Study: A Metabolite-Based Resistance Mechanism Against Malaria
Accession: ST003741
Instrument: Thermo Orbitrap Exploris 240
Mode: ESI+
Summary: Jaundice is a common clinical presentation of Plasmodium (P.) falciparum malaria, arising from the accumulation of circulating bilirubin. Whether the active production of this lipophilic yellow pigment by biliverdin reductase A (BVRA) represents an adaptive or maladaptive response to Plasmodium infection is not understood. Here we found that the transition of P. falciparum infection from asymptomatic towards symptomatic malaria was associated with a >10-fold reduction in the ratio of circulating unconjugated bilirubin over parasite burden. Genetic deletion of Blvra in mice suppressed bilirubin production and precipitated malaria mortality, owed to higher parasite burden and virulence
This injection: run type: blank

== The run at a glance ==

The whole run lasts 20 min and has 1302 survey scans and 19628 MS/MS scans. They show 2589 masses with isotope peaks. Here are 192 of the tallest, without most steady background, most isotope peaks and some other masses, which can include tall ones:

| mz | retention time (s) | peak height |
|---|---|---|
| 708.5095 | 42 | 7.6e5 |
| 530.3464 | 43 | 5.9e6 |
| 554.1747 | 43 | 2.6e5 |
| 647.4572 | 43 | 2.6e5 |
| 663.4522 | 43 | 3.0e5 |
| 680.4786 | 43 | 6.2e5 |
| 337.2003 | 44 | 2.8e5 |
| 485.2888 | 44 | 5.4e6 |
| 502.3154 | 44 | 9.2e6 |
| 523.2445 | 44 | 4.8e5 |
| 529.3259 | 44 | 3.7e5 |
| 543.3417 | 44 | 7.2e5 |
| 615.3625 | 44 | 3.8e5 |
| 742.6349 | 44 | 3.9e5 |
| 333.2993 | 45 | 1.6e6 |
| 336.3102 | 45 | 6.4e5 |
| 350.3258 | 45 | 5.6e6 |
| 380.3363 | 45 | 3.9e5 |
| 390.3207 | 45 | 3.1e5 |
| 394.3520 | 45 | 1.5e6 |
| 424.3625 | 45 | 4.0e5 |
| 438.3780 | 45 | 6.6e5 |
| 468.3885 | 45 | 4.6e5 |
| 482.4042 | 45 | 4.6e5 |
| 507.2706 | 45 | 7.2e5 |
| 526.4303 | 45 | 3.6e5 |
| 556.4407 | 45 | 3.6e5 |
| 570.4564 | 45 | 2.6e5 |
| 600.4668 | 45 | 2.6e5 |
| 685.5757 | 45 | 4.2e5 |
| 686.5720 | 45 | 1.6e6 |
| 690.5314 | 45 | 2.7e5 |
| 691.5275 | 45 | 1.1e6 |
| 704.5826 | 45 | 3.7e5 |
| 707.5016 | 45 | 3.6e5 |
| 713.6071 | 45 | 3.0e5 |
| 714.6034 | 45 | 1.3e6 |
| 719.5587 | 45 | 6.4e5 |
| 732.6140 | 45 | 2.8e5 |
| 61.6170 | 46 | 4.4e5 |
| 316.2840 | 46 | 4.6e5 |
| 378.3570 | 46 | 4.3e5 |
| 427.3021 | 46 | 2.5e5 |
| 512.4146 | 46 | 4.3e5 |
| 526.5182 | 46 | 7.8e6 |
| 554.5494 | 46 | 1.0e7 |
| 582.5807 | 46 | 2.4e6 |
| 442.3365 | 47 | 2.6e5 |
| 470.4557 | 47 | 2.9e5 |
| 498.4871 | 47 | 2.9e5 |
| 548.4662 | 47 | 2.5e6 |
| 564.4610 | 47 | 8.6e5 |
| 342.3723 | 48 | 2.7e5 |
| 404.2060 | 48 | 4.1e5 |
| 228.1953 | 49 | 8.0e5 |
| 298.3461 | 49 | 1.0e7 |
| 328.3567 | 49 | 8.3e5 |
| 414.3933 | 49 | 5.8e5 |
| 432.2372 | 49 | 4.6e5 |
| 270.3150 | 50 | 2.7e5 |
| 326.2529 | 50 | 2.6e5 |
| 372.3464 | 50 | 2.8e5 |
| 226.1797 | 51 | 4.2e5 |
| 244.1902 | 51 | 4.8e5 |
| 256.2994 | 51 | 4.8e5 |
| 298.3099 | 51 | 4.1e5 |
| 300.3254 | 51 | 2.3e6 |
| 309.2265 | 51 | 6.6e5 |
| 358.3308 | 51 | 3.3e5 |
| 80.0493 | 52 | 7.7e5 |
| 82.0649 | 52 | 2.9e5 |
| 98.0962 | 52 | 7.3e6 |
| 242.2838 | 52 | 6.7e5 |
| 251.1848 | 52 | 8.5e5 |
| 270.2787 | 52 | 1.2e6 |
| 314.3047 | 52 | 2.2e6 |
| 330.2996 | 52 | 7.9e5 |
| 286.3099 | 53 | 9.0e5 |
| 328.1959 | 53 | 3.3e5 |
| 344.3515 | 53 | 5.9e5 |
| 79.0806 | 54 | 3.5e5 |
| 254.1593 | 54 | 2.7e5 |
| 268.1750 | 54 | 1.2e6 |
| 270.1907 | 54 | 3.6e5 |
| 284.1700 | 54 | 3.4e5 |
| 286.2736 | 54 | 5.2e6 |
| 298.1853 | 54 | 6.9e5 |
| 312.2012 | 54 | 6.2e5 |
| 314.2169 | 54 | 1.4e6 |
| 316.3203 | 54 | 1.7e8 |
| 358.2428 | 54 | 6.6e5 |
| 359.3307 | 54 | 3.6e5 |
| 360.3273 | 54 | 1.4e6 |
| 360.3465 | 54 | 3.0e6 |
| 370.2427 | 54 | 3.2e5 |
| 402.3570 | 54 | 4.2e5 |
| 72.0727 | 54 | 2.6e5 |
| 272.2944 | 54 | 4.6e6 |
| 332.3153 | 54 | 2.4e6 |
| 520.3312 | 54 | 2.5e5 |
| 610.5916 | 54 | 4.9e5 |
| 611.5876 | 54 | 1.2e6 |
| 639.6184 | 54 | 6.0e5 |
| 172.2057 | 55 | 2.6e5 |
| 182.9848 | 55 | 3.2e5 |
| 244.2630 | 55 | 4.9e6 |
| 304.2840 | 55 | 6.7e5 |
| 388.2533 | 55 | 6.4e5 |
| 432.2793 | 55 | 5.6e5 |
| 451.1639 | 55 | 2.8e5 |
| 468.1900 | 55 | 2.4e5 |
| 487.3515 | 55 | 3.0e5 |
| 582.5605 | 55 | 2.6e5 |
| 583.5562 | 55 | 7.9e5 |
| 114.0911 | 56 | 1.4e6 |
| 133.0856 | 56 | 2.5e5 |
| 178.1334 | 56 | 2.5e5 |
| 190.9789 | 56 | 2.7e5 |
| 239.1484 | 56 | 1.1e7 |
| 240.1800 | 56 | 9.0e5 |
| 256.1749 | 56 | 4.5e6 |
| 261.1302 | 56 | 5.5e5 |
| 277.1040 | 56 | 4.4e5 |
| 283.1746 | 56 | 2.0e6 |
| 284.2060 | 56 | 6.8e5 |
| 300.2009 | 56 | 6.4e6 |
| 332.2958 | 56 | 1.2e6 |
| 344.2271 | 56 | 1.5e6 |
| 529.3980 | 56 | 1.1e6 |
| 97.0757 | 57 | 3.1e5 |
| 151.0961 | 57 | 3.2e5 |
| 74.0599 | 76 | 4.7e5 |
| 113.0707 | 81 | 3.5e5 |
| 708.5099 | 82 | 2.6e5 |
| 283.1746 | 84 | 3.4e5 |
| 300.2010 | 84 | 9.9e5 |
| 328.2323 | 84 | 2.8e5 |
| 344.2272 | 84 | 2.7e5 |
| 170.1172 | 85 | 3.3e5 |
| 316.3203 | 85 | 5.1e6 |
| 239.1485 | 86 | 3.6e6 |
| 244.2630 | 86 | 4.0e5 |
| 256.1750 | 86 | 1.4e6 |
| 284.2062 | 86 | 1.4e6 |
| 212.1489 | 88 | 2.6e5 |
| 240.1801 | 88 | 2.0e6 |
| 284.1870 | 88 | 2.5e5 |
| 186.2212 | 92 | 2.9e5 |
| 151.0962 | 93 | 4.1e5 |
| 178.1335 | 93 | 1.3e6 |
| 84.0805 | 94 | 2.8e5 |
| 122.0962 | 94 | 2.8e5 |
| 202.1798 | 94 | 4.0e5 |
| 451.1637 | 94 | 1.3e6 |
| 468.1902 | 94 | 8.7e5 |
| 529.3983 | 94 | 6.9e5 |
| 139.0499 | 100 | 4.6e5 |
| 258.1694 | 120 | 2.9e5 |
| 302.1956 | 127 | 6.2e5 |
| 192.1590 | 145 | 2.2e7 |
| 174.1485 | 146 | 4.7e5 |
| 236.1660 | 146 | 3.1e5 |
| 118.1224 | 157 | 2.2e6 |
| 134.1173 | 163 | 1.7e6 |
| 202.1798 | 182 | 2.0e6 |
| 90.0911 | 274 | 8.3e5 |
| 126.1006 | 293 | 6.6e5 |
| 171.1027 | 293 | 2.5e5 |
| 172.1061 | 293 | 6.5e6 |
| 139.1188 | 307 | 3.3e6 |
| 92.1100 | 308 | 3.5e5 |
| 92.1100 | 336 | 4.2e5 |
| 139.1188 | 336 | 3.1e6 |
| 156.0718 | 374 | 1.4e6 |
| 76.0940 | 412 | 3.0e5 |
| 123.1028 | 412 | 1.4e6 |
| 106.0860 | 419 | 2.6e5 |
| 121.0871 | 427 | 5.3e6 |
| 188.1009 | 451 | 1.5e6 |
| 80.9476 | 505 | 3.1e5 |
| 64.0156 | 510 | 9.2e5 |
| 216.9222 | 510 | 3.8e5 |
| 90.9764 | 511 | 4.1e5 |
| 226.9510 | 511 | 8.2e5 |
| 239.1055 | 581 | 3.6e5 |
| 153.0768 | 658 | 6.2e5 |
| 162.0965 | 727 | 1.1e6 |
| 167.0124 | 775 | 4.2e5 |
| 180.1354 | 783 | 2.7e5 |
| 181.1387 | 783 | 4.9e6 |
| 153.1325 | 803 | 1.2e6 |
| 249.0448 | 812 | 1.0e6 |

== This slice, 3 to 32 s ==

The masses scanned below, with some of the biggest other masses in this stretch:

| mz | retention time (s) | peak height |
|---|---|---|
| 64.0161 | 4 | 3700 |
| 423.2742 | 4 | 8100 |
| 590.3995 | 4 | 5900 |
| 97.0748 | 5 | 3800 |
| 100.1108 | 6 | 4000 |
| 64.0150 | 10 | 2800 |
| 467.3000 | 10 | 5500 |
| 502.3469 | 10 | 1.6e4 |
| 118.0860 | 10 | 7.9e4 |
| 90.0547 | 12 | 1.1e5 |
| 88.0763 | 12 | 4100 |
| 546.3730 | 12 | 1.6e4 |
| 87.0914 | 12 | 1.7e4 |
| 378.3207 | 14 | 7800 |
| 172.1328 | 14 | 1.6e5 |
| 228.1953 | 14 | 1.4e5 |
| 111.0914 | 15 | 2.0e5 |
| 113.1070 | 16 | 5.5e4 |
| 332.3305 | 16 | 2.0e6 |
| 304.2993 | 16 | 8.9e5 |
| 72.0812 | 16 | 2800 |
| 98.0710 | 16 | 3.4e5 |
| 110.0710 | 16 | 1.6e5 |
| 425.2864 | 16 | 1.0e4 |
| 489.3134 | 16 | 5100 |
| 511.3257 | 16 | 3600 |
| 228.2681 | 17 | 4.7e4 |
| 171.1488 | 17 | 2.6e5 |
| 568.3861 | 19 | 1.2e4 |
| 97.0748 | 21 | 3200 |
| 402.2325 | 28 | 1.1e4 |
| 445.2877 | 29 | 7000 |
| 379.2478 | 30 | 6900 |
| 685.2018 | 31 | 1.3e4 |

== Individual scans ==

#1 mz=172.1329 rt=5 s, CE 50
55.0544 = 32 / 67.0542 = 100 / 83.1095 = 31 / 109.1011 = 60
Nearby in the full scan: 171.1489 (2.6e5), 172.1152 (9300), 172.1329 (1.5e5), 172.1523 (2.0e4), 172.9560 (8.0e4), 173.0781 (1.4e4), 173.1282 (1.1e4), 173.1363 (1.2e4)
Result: The ion is C9H18NO2+. (p = 1.00).
Fragment ions:
- 109.1011 = C8H13+ loss of CH5NO2
- 67.0542 = C5H7+ loss of C4H11NO2
- 55.0544 = C4H7+ loss of C5H11NO2

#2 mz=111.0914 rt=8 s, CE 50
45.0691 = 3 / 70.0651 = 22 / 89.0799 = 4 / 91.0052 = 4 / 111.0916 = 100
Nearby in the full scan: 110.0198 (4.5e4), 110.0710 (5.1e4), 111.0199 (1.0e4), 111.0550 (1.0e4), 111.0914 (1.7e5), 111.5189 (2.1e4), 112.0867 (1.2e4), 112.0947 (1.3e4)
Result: The ion is C6H11N2+. (p = 0.98).
Fragment ions:
- 111.0916 = C6H11N2+ precursor
- 70.0651 = C4H8N+ loss of C2H3N
- 45.0691 = C3H9+ loss of C3H2N2

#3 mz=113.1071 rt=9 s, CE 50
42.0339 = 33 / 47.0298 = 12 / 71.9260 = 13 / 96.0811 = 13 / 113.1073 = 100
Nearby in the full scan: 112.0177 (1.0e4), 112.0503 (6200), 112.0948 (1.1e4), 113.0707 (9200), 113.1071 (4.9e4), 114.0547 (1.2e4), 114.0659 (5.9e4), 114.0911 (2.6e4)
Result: The ion is C6H13N2+. (p = 0.98).
Fragment ions:
- 113.1073 = C6H13N2+ precursor
- 96.0811 = C6H10N+ loss of NH3
- 42.0339 = C2H4N+ loss of C4H9N

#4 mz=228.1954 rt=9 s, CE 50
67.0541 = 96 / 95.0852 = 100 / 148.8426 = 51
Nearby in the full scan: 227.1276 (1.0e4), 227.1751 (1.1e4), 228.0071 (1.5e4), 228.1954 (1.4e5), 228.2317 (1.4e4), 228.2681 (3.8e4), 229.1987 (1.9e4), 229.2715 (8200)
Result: The ion is C13H26NO2+. (p = 0.99).
Fragment ions:
- 95.0852 = C7H11+ loss of C6H15NO2
- 67.0541 = C5H7+ loss of C8H19NO2

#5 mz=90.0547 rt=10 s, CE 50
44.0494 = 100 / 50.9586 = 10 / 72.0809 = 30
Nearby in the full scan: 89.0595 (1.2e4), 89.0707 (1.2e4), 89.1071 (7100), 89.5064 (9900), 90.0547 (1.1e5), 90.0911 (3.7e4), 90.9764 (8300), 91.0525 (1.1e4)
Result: The ion is C3H8NO2+. (p = 1.00).
Fragment ions:
- 44.0494 = C2H6N+ loss of CH2O2
Chance of each structure for C3H7NO2 [M+H]+:
- 9% Alanine, CC(N)C(=O)O
- 4% beta-Alanine, NCCC(=O)O
- 4% Sarcosine, CNCC(=O)O
- 83% other

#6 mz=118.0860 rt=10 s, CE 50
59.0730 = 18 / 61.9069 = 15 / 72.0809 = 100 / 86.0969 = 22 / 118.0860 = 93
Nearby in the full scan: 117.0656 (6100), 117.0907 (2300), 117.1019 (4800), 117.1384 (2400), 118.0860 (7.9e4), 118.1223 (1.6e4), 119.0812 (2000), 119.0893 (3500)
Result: The ion is C5H12NO2+. (p = 1.00). Likely class: Carboxylic acids and derivatives.
Fragment ions:
- 118.0860 = C5H12NO2+ precursor
- 72.0809 = C4H10N+ loss of CH2O2

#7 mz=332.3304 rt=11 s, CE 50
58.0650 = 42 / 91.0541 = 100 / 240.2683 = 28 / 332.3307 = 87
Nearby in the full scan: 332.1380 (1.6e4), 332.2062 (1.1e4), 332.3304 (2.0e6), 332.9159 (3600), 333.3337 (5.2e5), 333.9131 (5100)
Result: Benzyl-dimethyl-tetradecylammonium, CCCCCCCCCCCCCC[N+](C)(C)Cc1ccccc1 or a close isomer (C23H42N, [M]+). (p = 0.97). Likely class: Benzene and substituted derivatives.
Fragment ions:
- 332.3307 = C23H42N+ precursor
- 240.2683 = C16H34N+ loss of C7H8
- 91.0541 = C7H7+
- 58.0650 = C3H8N+

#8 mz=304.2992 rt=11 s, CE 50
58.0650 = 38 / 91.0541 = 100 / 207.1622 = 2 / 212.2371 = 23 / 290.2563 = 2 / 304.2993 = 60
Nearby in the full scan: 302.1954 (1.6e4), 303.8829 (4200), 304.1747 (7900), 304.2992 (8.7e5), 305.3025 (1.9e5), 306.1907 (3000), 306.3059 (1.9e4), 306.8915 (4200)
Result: The ion is C21H38N+. (p = 1.00). Likely class: Benzene and substituted derivatives.
Fragment ions:
- 304.2993 = C21H38N+ precursor
- 212.2371 = C14H30N+ loss of C7H8
- 91.0541 = C7H7+
- 58.0650 = C3H8N+

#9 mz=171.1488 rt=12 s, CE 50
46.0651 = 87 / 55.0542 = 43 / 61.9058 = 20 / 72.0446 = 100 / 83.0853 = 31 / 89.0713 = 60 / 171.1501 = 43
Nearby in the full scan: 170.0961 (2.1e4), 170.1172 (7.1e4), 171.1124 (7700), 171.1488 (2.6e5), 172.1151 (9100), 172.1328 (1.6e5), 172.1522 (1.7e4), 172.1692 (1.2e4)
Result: C9H18N2O, seen as [M+H]+; assigned to 3-Cyclohexyl-1,1-dimethylurea, CN(C)C(=O)NC1CCCCC1. (p = 0.92). Likely class: Organic carbonic acids and derivatives.
Fragment ions:
- 171.1501 = C9H19N2O+ precursor
- 89.0713 = C3H9N2O+ loss of C6H10
- 83.0853 = C6H11+ (piece *C1CCCCC1)
- 72.0446 = C3H6NO+ loss of C6H13N
- 55.0542 = C4H7+ loss of C5H12N2O
- 46.0651 = C2H8N+ loss of C7H11NO
Chance of each structure for C9H18N2O [M+H]+:
- 92% 3-Cyclohexyl-1,1-dimethylurea, CN(C)C(=O)NC1CCCCC1
- 8% other

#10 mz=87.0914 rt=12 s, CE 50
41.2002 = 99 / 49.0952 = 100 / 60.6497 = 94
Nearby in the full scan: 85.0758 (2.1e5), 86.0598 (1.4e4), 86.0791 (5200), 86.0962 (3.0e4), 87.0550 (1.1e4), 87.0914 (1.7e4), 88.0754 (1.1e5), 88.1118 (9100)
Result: Ion formula probably C4H11N2+. This scan alone may not settle the call. Some main peaks are unassigned, so the spectrum may be mixed.

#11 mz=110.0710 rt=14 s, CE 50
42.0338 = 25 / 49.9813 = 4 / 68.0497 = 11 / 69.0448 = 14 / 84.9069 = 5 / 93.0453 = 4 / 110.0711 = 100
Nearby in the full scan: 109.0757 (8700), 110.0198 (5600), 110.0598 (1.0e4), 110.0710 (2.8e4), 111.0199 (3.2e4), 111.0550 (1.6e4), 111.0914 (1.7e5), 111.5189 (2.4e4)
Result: The ion is C5H8N3+. (p = 1.00).
Fragment ions:
- 110.0711 = C5H8N3+ precursor
- 93.0453 = C5H5N2+ loss of NH3
- 69.0448 = C3H5N2+ loss of C2H3N
- 68.0497 = C4H6N+ loss of CH2N2
- 42.0338 = C2H4N+ loss of C3H4N2

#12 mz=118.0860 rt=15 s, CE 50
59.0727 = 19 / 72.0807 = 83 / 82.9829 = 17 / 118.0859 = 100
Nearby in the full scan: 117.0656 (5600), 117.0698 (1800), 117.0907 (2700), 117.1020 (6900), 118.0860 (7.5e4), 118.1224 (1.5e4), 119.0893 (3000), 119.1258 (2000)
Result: The ion is C5H12NO2+. (p = 0.99). Likely class: Carboxylic acids and derivatives.
Fragment ions:
- 118.0859 = C5H12NO2+ precursor
- 72.0807 = C4H10N+ loss of CH2O2

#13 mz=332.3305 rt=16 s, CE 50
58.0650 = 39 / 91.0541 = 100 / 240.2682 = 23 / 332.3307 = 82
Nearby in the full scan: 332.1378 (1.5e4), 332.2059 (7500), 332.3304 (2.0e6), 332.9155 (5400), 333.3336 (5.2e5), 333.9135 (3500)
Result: Benzyl-dimethyl-tetradecylammonium, CCCCCCCCCCCCCC[N+](C)(C)Cc1ccccc1 or a close isomer (C23H42N, [M]+). (p = 0.97). Likely class: Benzene and substituted derivatives.
Fragment ions:
- 332.3307 = C23H42N+ precursor
- 240.2682 = C16H34N+ loss of C7H8
- 91.0541 = C7H7+
- 58.0650 = C3H8N+

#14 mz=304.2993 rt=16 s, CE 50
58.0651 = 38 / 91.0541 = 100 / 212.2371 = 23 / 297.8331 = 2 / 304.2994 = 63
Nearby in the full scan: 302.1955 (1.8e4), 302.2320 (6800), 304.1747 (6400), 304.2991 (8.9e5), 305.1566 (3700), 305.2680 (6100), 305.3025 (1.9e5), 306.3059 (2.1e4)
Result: Benzododecinium, CCCCCCCCCCCC[N+](C)(C)Cc1ccccc1 or a close isomer (C21H38N, [M]+). (p = 0.97). Likely class: Benzene and substituted derivatives.
Fragment ions:
- 304.2994 = C21H38N+ precursor
- 212.2371 = C14H30N+ loss of C7H8
- 91.0541 = C7H7+
- 58.0651 = C3H8N+

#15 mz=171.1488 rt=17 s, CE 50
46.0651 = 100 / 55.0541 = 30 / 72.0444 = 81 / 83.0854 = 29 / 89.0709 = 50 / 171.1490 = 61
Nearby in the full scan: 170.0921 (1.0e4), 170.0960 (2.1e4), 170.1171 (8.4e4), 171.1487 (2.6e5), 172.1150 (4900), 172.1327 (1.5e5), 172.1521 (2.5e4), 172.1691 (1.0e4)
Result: C9H18N2O, seen as [M+H]+; assigned to 3-Cyclohexyl-1,1-dimethylurea, CN(C)C(=O)NC1CCCCC1. (p = 0.92). Likely class: Organic carbonic acids and derivatives.
Fragment ions:
- 171.1490 = C9H19N2O+ precursor
- 89.0709 = C3H9N2O+ loss of C6H10
- 83.0854 = C6H11+ (piece *C1CCCCC1)
- 72.0444 = C3H6NO+ loss of C6H13N
- 55.0541 = C4H7+ loss of C5H12N2O
- 46.0651 = C2H8N+ loss of C7H11NO
Chance of each structure for C9H18N2O [M+H]+:
- 92% 3-Cyclohexyl-1,1-dimethylurea, CN(C)C(=O)NC1CCCCC1
- 8% other

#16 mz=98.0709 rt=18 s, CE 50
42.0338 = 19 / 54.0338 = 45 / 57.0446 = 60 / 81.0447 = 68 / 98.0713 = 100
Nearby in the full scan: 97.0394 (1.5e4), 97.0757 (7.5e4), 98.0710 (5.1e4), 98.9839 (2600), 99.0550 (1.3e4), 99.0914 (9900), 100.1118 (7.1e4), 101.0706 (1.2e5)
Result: The ion is C4H8N3+. (p = 1.00).
Fragment ions:
- 98.0713 = C4H8N3+ precursor
- 81.0447 = C4H5N2+ loss of NH3
- 57.0446 = C2H5N2+ loss of C2H3N
- 54.0338 = C3H4N+ loss of CH4N2
- 42.0338 = C2H4N+ loss of C2H4N2

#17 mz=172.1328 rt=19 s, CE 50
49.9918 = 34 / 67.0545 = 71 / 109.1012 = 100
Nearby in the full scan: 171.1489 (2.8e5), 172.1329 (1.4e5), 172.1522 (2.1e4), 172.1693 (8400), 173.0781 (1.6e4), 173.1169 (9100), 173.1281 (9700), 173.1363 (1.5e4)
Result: The ion is C9H18NO2+. (p = 0.99).
Fragment ions:
- 109.1012 = C8H13+ loss of CH5NO2
- 67.0545 = C5H7+ loss of C4H11NO2

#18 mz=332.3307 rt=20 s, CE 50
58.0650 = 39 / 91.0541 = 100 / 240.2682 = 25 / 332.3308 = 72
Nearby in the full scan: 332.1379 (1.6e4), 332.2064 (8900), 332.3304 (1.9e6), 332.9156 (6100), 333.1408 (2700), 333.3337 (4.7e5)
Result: Benzyl-dimethyl-tetradecylammonium, CCCCCCCCCCCCCC[N+](C)(C)Cc1ccccc1 or a close isomer (C23H42N, [M]+). (p = 0.97). Likely class: Benzene and substituted derivatives.
Fragment ions:
- 332.3308 = C23H42N+ precursor
- 240.2682 = C16H34N+ loss of C7H8
- 91.0541 = C7H7+
- 58.0650 = C3H8N+

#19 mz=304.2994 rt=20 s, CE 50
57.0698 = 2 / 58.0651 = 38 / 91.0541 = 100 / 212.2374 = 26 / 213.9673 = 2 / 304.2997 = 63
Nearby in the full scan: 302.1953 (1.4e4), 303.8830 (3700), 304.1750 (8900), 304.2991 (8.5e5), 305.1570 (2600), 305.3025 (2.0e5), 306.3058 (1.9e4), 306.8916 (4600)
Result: The ion is C21H38N+. (p = 1.00). Likely class: Benzene and substituted derivatives.
Fragment ions:
- 304.2997 = C21H38N+ precursor
- 212.2374 = C14H30N+ loss of C7H8
- 91.0541 = C7H7+
- 58.0651 = C3H8N+

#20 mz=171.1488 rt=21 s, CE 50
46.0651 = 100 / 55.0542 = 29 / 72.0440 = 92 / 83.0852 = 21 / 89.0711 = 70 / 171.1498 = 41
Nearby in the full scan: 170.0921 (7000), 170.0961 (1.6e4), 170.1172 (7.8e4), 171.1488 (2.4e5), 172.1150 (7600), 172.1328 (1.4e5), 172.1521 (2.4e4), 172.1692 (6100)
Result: C9H18N2O, seen as [M+H]+; assigned to 3-Cyclohexyl-1,1-dimethylurea, CN(C)C(=O)NC1CCCCC1. (p = 0.92). Likely class: Organic carbonic acids and derivatives.
Fragment ions:
- 171.1498 = C9H19N2O+ precursor
- 89.0711 = C3H9N2O+ loss of C6H10
- 83.0852 = C6H11+ (piece *C1CCCCC1)
- 72.0440 = C3H6NO+ loss of C6H13N
- 55.0542 = C4H7+ loss of C5H12N2O
- 46.0651 = C2H8N+ loss of C7H11NO
Chance of each structure for C9H18N2O [M+H]+:
- 92% 3-Cyclohexyl-1,1-dimethylurea, CN(C)C(=O)NC1CCCCC1
- 8% other

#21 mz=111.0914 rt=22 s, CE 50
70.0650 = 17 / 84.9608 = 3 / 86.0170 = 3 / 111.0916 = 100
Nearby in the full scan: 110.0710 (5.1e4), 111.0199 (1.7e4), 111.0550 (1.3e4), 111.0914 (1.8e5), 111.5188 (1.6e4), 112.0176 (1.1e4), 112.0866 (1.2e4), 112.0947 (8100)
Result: The ion is C6H11N2+. (p = 0.98).
Fragment ions:
- 111.0916 = C6H11N2+ precursor
- 70.0650 = C4H8N+ loss of C2H3N

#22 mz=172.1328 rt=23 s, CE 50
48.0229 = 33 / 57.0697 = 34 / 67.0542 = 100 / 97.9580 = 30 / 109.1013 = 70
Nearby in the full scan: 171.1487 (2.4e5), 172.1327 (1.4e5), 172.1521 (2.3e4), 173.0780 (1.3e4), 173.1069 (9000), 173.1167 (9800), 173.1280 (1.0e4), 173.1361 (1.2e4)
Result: The ion is C9H18NO2+. (p = 0.98).
Fragment ions:
- 109.1013 = C8H13+ loss of CH5NO2
- 67.0542 = C5H7+ loss of C4H11NO2
- 57.0697 = C4H9+ loss of C5H9NO2

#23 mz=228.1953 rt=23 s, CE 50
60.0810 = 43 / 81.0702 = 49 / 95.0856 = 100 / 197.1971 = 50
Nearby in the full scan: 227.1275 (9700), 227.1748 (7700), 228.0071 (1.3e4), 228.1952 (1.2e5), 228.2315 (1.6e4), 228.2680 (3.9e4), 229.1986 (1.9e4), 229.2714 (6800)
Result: The ion is C13H26NO2+. (p = 1.00).
Fragment ions:
- 95.0856 = C7H11+ loss of C6H15NO2
- 81.0702 = C6H9+ loss of C7H17NO2
- 60.0810 = C3H10N+ loss of C10H16O2
Chance of each structure for C13H22O2 [M+NH4]+:
- 25% Neryl propionate, CCC(=O)OCC=C(C)CCC=C(C)C
- 75% other

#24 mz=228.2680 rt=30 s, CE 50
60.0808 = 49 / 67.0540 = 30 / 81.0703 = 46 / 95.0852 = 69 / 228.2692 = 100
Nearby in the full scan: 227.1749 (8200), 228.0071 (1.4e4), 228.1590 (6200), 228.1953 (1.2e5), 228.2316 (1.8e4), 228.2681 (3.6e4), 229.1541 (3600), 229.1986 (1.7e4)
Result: The ion is C15H34N+. The spectrum may be mixed.

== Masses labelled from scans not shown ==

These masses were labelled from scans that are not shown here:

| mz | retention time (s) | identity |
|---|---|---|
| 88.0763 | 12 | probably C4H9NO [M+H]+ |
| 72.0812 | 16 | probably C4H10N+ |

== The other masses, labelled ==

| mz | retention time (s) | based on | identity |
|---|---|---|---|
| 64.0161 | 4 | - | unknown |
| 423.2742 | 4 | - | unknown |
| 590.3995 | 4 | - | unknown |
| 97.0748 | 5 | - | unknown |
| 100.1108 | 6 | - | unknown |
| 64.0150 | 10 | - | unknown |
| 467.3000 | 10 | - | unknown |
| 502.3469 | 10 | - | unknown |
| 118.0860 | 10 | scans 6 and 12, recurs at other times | C5H12NO2+ (perhaps background, or a peak's tail) |
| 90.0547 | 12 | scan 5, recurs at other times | C3H8NO2+ (perhaps background, or a peak's tail) |
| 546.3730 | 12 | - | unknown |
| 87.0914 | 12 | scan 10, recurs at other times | tentatively C4H11N2+ (the spectrum may be mixed) (perhaps background, or a peak's tail) |
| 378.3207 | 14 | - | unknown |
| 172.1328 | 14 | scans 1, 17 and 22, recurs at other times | C9H18NO2+ (perhaps background, or a peak's tail) |
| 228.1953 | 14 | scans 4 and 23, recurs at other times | C13H26NO2+ (perhaps background, or a peak's tail) |
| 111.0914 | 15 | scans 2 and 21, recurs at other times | C6H11N2+ (perhaps background, or a peak's tail) |
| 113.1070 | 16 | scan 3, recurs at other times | C6H13N2+ (perhaps background, or a peak's tail) |
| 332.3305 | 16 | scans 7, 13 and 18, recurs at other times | Benzyl-dimethyl-tetradecylammonium or an isomer, C23H42N [M]+, usually a lab contaminant (perhaps background, or a peak's tail) |
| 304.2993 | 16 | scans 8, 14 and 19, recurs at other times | Benzododecinium or an isomer, C21H38N [M]+, usually a lab contaminant (perhaps background, or a peak's tail) |
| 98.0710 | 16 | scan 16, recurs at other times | C4H8N3+ (perhaps background, or a peak's tail) |
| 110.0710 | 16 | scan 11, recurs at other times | C5H8N3+ (perhaps background, or a peak's tail) |
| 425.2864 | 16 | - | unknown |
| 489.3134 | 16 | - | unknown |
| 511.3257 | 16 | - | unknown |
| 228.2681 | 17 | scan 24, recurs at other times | probably C15H34N+ (the spectrum may be mixed) (perhaps background, or a peak's tail) |
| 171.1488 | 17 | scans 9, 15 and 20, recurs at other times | 3-Cyclohexyl-1,1-dimethylurea, C9H18N2O [M+H]+ (perhaps background, or a peak's tail) |
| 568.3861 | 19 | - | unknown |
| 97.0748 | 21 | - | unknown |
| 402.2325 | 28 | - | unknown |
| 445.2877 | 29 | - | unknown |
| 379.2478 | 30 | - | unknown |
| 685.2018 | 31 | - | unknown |